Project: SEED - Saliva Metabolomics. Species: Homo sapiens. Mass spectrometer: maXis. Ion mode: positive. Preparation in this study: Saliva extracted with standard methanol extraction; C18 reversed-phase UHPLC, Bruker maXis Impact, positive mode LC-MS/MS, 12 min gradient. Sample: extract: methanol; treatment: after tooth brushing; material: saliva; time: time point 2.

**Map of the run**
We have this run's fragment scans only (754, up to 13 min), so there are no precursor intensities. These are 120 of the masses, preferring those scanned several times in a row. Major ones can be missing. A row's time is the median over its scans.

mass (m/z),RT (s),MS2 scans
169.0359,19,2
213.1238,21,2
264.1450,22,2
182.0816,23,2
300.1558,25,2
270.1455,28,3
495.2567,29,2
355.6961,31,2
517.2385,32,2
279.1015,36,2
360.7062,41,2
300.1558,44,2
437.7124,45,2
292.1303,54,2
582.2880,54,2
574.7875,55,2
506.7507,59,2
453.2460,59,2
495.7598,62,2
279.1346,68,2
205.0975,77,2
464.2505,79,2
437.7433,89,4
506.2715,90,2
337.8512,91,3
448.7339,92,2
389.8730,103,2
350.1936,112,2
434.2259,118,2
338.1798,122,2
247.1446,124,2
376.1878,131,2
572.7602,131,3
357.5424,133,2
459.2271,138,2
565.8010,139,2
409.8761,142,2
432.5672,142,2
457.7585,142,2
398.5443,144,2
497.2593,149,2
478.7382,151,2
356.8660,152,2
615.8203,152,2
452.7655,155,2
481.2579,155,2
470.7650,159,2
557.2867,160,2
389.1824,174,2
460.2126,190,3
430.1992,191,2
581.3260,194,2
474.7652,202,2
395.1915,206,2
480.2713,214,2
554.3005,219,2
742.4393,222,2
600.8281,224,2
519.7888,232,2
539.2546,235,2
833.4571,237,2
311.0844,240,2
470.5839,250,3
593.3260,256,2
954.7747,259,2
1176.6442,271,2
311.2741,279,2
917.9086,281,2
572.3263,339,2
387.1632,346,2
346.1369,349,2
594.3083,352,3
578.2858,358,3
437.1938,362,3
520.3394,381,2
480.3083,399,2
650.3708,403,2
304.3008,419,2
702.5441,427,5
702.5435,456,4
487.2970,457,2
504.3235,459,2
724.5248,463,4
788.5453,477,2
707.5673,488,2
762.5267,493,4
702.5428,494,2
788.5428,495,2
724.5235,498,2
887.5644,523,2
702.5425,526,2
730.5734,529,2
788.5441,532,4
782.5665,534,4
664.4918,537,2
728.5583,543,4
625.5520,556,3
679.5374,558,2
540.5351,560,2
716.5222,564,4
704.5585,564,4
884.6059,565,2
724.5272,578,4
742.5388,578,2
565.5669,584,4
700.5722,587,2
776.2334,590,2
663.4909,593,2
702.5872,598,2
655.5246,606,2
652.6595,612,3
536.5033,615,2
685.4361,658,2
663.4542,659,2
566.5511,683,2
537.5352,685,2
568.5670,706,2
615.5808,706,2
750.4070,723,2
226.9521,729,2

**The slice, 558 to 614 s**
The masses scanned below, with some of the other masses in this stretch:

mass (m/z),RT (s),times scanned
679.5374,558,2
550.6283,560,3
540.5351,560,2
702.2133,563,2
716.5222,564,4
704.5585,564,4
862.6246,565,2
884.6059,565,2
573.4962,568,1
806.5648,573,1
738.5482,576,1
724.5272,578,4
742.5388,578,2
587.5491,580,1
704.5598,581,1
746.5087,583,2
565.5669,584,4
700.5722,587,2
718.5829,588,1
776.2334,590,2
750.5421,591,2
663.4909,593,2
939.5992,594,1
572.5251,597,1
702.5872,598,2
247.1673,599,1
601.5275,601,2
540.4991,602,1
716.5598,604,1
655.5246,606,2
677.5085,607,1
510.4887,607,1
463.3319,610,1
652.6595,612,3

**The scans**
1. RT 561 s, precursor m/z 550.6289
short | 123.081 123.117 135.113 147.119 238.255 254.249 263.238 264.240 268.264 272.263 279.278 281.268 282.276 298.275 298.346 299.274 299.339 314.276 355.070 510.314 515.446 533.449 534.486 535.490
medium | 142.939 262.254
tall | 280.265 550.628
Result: Ion formula probably C38H80N+.

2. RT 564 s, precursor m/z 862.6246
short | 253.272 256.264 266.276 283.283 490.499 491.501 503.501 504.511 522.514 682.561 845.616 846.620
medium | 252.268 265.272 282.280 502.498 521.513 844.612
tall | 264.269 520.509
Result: Hex2Cer 18:1;O2/16:0, C46H87NO13, [M+H]+ (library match).
Fragment ions: m/z 252.268 C17H34N+ | m/z 256.264 C16H34NO+ | m/z 264.269 C18H34N+ | m/z 282.280 C18H36NO+ | m/z 490.499 C33H64NO+ | m/z 502.498 C34H64NO+ | m/z 504.511 C34H66NO+ | m/z 520.509 C34H66NO2+ | m/z 682.561 C40H76NO7+ (C6H12O6 lost) | m/z 844.612 C46H86NO12+ (H2O lost)

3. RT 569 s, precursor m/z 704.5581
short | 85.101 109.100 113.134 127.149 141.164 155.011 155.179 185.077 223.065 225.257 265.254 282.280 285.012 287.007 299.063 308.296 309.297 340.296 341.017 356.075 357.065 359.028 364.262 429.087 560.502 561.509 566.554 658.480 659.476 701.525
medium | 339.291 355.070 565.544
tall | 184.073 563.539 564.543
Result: Composition C39H79NO7P+; not identified further. Likely class: Glycerophospholipids.
Fragment ions: m/z 85.101 C6H13+ | m/z 184.073 C5H15NO4P+ | m/z 225.257 C16H33+ | m/z 308.296 C20H38NO+ | m/z 339.291 C21H39O3+ | m/z 563.539 C37H71O3+ (C2H8NO4P lost)

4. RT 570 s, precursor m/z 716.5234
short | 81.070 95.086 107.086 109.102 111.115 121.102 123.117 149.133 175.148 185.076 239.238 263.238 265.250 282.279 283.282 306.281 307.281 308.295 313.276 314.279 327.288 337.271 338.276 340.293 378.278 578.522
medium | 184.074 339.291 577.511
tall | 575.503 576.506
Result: Composition C39H75NO8P+; not identified further. Likely class: Glycerophospholipids.
Fragment ions: m/z 184.074 C5H15NO4P+ | m/z 239.238 C16H31O+ | m/z 306.281 C20H36NO+ | m/z 339.291 C21H39O3+ | m/z 575.503 C37H67O4+ (C2H8NO4P lost)

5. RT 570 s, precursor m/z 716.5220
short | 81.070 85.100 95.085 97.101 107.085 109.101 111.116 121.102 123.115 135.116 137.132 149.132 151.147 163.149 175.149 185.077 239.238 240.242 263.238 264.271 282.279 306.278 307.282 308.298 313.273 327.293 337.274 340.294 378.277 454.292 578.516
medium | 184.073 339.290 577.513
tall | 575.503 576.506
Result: Composition C39H75NO8P+; not identified further. Likely class: Glycerophospholipids.
Fragment ions: m/z 95.085 C7H11+ | m/z 109.101 C8H13+ | m/z 184.073 C5H15NO4P+ | m/z 239.238 C16H31O+ | m/z 263.238 C18H31O+ | m/z 282.279 C18H36NO+ | m/z 306.278 C20H36NO+ | m/z 337.274 C21H37O3+ | m/z 339.290 C21H39O3+ | m/z 575.503 C37H67O4+ (C2H8NO4P lost)

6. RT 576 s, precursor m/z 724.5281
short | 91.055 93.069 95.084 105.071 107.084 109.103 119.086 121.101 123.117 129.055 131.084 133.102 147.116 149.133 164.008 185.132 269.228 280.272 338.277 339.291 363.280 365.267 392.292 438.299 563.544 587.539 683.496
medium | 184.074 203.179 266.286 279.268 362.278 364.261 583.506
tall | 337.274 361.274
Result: Composition C41H75NO7P+; not identified further. Likely class: Glycerophospholipids.
Fragment ions: m/z 91.055 C7H7+ | m/z 93.069 C7H9+ | m/z 95.084 C7H11+ | m/z 105.071 C8H9+ | m/z 119.086 C9H11+ | m/z 121.101 C9H13+ | m/z 123.117 C9H15+ | m/z 129.055 C6H9O3+ | m/z 133.102 C10H13+ | m/z 147.116 C11H15+ | m/z 149.133 C11H17+ | m/z 184.074 C5H15NO4P+ | m/z 203.179 C15H23+ | m/z 266.286 C18H36N+ | m/z 269.228 C20H29+ | m/z 279.268 C19H35O+ | m/z 337.274 C21H37O3+ | m/z 339.291 C21H39O3+ | m/z 361.274 C23H37O3+ | m/z 364.261 C18H39NO4P+ | m/z 365.267 C22H37O4+ | m/z 392.292 C20H43NO4P+ | m/z 438.299 C21H45NO6P+ | m/z 583.506 C39H67O3+ (C2H8NO4P lost) | m/z 587.539 C39H71O3+ (C2H4NO4P lost)

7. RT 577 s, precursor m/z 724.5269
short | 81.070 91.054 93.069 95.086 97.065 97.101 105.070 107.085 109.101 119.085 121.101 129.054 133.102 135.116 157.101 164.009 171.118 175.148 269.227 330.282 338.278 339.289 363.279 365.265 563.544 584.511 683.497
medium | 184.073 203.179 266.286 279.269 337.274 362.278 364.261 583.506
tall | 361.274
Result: Composition C41H75NO7P+; not identified further. Likely class: Glycerophospholipids.
Fragment ions: m/z 81.070 C6H9+ | m/z 93.069 C7H9+ | m/z 95.086 C7H11+ | m/z 97.065 C6H9O+ | m/z 105.070 C8H9+ | m/z 107.085 C8H11+ | m/z 109.101 C8H13+ | m/z 119.085 C9H11+ | m/z 121.101 C9H13+ | m/z 129.054 C6H9O3+ | m/z 133.102 C10H13+ | m/z 171.118 C13H15+ | m/z 175.148 C13H19+ | m/z 184.073 C5H15NO4P+ | m/z 203.179 C15H23+ | m/z 266.286 C18H36N+ | m/z 269.227 C20H29+ | m/z 279.269 C19H35O+ | m/z 337.274 C21H37O3+ | m/z 339.289 C21H39O3+ | m/z 361.274 C23H37O3+ | m/z 364.261 C18H39NO4P+ | m/z 583.506 C39H67O3+ (C2H8NO4P lost)

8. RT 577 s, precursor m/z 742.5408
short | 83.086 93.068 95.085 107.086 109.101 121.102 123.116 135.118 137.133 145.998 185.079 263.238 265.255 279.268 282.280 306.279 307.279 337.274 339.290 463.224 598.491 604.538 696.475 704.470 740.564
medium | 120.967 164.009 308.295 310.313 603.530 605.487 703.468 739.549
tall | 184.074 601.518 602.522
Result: Composition C41H77NO8P+; not identified further. Likely class: Glycerophospholipids.
Fragment ions: m/z 95.085 C7H11+ | m/z 109.101 C8H13+ | m/z 184.074 C5H15NO4P+ | m/z 263.238 C18H31O+ | m/z 306.279 C20H36NO+ | m/z 308.295 C20H38NO+ | m/z 337.274 C21H37O3+ | m/z 339.290 C21H39O3+ | m/z 601.518 C39H69O4+ (C2H8NO4P lost)

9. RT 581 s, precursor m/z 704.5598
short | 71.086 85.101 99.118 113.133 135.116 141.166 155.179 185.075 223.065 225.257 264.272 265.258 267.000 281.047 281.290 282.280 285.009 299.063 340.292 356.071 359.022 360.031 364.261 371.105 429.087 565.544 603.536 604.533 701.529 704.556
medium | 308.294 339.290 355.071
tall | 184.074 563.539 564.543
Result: Composition C39H79NO7P+; not identified further. Likely class: Glycerophospholipids.
Fragment ions: m/z 85.101 C6H13+ | m/z 155.179 C11H23+ | m/z 184.074 C5H15NO4P+ | m/z 308.294 C20H38NO+ | m/z 339.290 C21H39O3+ | m/z 563.539 C37H71O3+ (C2H8NO4P lost) | m/z 603.536 C39H71O4+ | m/z 704.556 C39H79NO7P+ (precursor)

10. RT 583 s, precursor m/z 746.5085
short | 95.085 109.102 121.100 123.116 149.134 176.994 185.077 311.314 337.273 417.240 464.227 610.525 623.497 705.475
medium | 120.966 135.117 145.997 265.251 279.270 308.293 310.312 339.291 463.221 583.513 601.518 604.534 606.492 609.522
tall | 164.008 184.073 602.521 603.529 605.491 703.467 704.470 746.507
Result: Ion formula probably C41H74NNaO7P+. Likely class: Glycerophospholipids.
Fragment ions: m/z 95.085 C7H11+ | m/z 121.100 C9H13+ | m/z 123.116 C9H15+ | m/z 135.117 C10H15+ | m/z 145.997 C2H6NNaO3P+ | m/z 164.008 C2H8NNaO4P+ | m/z 279.270 C19H35O+ | m/z 308.293 C18H39NNaO+ | m/z 310.312 C20H40NO+ | m/z 339.291 C21H39O3+ | m/z 463.221 C23H37NaO6P+ | m/z 606.492 C40H64NO3+ | m/z 609.522 C39H70NaO3+ (C2H4NO4P lost) | m/z 703.467 C39H69NaO7P+ (C2H5N lost) | m/z 746.507 C41H74NNaO7P+ (precursor)

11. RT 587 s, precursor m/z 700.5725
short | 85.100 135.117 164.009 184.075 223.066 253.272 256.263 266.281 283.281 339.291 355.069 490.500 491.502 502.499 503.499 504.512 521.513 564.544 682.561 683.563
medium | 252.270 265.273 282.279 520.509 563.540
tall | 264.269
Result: Lipid: HexCer 18:1;O2/16:0 (C40H77NO8, [M+H]+).
Fragment ions: m/z 252.270 C17H34N+ | m/z 264.269 C18H34N+ | m/z 282.279 C18H36NO+ | m/z 502.499 C34H64NO+ (C6H14O7 lost) | m/z 520.509 C34H66NO2+ (C6H12O6 lost) | m/z 563.540 C37H71O3+ (C3H7NO5 lost) | m/z 682.561 C40H76NO7+ (H2O lost)

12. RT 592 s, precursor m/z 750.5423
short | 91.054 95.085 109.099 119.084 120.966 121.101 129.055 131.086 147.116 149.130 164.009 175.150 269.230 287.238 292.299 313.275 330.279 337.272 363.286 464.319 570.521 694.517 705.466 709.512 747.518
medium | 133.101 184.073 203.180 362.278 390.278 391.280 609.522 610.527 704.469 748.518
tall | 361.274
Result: Composition C43H77NO7P+; not identified further.
Fragment ions: m/z 91.054 C7H7+ | m/z 95.085 C7H11+ | m/z 121.101 C9H13+ | m/z 131.086 C10H11+ | m/z 133.101 C10H13+ | m/z 147.116 C11H15+ | m/z 184.073 C5H15NO4P+ | m/z 203.180 C15H23+ | m/z 292.299 C20H38N+ | m/z 313.275 C19H37O3+ | m/z 330.279 C22H36NO+ | m/z 337.272 C21H37O3+ | m/z 361.274 C23H37O3+ | m/z 694.517 C40H73NO6P+ (C3H4O lost)

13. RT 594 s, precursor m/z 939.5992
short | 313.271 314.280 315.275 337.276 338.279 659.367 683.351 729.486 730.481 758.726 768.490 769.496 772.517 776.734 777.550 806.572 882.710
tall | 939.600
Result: Ion formula probably C51H88O13P+.

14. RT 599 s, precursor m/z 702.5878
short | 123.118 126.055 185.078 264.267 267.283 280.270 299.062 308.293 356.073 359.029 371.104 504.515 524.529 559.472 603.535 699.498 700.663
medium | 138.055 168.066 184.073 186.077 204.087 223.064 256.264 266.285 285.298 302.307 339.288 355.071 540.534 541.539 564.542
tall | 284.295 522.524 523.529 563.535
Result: [M+H]+ of HexCer 34:0;O2, C40H79NO8.
Fragment ions: m/z 126.055 C6H8NO2+ | m/z 138.055 C7H8NO2+ | m/z 168.066 C8H10NO3+ | m/z 204.087 C8H14NO5+ | m/z 256.264 C16H34NO+ | m/z 264.267 C18H34N+ | m/z 266.285 C18H36N+ | m/z 284.295 C18H38NO+ | m/z 302.307 C18H40NO2+ | m/z 339.288 C21H39O3+ | m/z 504.515 C34H66NO+ (C6H14O7 lost) | m/z 522.524 C34H68NO2+ (C6H12O6 lost) | m/z 540.534 C34H70NO3+ (C6H10O5 lost) | m/z 603.535 C39H71O4+

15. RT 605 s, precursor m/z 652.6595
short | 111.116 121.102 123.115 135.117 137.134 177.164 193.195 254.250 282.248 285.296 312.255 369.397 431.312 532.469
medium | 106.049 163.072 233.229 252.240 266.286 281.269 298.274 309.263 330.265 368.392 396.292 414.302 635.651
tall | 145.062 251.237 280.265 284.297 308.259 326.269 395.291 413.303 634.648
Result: Composition C42H86NO3+; not identified further.

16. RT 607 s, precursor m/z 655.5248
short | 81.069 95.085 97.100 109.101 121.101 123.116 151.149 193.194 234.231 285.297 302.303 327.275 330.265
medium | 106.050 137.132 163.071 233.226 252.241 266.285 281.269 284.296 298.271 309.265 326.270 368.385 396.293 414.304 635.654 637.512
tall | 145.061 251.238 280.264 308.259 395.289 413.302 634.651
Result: Ion C37H71N2O7+, likely [M+H]+ of C37H70N2O7; structure open. Likely class: Carboxylic acids and derivatives.
Fragment ions: m/z 81.069 C6H9+ | m/z 95.085 C7H11+ | m/z 97.100 C7H13+ | m/z 106.050 C3H8NO3+ | m/z 109.101 C8H13+ | m/z 121.101 C9H13+ | m/z 123.116 C9H15+ | m/z 137.132 C10H17+ | m/z 145.061 C5H9N2O3+ | m/z 151.149 C11H19+ | m/z 163.071 C5H11N2O4+ | m/z 233.226 C17H29+ | m/z 251.238 C17H31O+ | m/z 266.285 C18H36N+ | m/z 280.264 C18H34NO+ | m/z 284.296 C18H38NO+ | m/z 308.259 C19H34NO2+ | m/z 326.270 C19H36NO3+ | m/z 330.265 C18H36NO4+ | m/z 395.289 C22H39N2O4+ | m/z 413.302 C22H41N2O5+ | m/z 637.512 C37H69N2O6+ (H2O lost)
Chance of each structure for C37H70N2O7 [M+H]+: CC(C)CCCCCCCCCCCC(=O)OC(CCCCCCCCCCCC(C)C)CC(=O)NCC(=O)NC(CO)C(=O)O, p=0.49 | NAGlySer 15:0/17:0, CCCCCCCCCCCCCCC(=O)OC(CCCCCCCC)CCCCCCCC(=O)NCC(=O)NC(CO)C(=O)O, p=0.05 | not listed, p=0.46

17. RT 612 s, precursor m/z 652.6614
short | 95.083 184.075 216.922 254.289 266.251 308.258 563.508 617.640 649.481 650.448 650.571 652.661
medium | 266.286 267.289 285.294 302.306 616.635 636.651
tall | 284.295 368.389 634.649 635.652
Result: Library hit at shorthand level: Cer 42:0;O2 | C42H85NO3 | [M+H]+.
Fragment ions: m/z 266.286 C18H36N+ | m/z 284.295 C18H38NO+ | m/z 302.306 C18H40NO2+ | m/z 368.389 C24H50NO+ | m/z 616.635 C42H82NO+ (2 H2O lost) | m/z 634.649 C42H84NO2+ (H2O lost) | m/z 652.661 C42H86NO3+ (precursor)

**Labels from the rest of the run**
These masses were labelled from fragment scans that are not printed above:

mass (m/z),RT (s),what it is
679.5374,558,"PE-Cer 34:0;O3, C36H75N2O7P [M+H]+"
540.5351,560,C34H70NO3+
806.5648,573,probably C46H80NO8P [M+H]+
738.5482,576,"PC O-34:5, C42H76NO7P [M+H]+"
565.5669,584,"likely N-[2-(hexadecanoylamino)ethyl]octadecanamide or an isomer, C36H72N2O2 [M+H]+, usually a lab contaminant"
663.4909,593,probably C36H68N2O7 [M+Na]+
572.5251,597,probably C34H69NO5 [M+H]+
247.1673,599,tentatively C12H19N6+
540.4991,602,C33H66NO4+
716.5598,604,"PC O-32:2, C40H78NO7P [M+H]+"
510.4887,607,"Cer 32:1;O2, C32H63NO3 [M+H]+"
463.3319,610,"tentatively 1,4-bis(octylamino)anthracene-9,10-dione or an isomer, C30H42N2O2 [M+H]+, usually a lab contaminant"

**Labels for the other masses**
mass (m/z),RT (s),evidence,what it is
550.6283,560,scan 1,tentatively C38H80N+
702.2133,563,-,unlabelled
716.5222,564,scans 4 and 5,C39H75NO8P+
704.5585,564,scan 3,C39H79NO7P+
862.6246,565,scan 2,"putatively Hex2Cer 18:1;O2/16:0, C46H87NO13 [M+H]+"
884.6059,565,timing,probably [M+Na]+ of the molecule that gives 862.6246 (putatively Hex2Cer 18:1;O2/16:0)
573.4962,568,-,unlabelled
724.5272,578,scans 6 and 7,C41H75NO7P+
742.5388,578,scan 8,C41H77NO8P+
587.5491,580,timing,"probably [M+Na]+ of the molecule that gives 565.5669 (likely N-[2-(hexadecanoylamino)ethyl]octadecanamide or an isomer), usually a lab contaminant"
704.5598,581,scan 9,C39H79NO7P+
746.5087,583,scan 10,tentatively C41H74NNaO7P+
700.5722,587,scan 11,"HexCer 18:1;O2/16:0, C40H77NO8 [M+H]+"
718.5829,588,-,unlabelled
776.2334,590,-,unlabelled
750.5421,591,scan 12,C43H77NO7P+
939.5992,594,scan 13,tentatively C51H88O13P+
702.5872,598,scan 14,"HexCer 34:0;O2, C40H79NO8 [M+H]+"
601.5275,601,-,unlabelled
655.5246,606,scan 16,probably C37H70N2O7 [M+H]+
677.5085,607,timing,probably [M+Na]+ of the molecule that gives 655.5246 (C37H70N2O7)
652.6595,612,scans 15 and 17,"putatively Cer 42:0;O2, C42H85NO3 [M+H]+"

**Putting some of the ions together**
- At 565 s, 2 masses probably come from one molecule, putatively Hex2Cer 18:1;O2/16:0 (C46H87NO13): 862.6246 [M+H]+ and 884.6059 [M+Na]+.
- At 584 s, 2 masses probably come from one molecule, likely N-[2-(hexadecanoylamino)ethyl]octadecanamide or an isomer (C36H72N2O2), usually a lab contaminant: 565.5669 [M+H]+ and 587.5491 [M+Na]+.
- At 606 s, 2 masses probably come from one molecule, C37H70N2O7: 655.5246 [M+H]+ and 677.5085 [M+Na]+.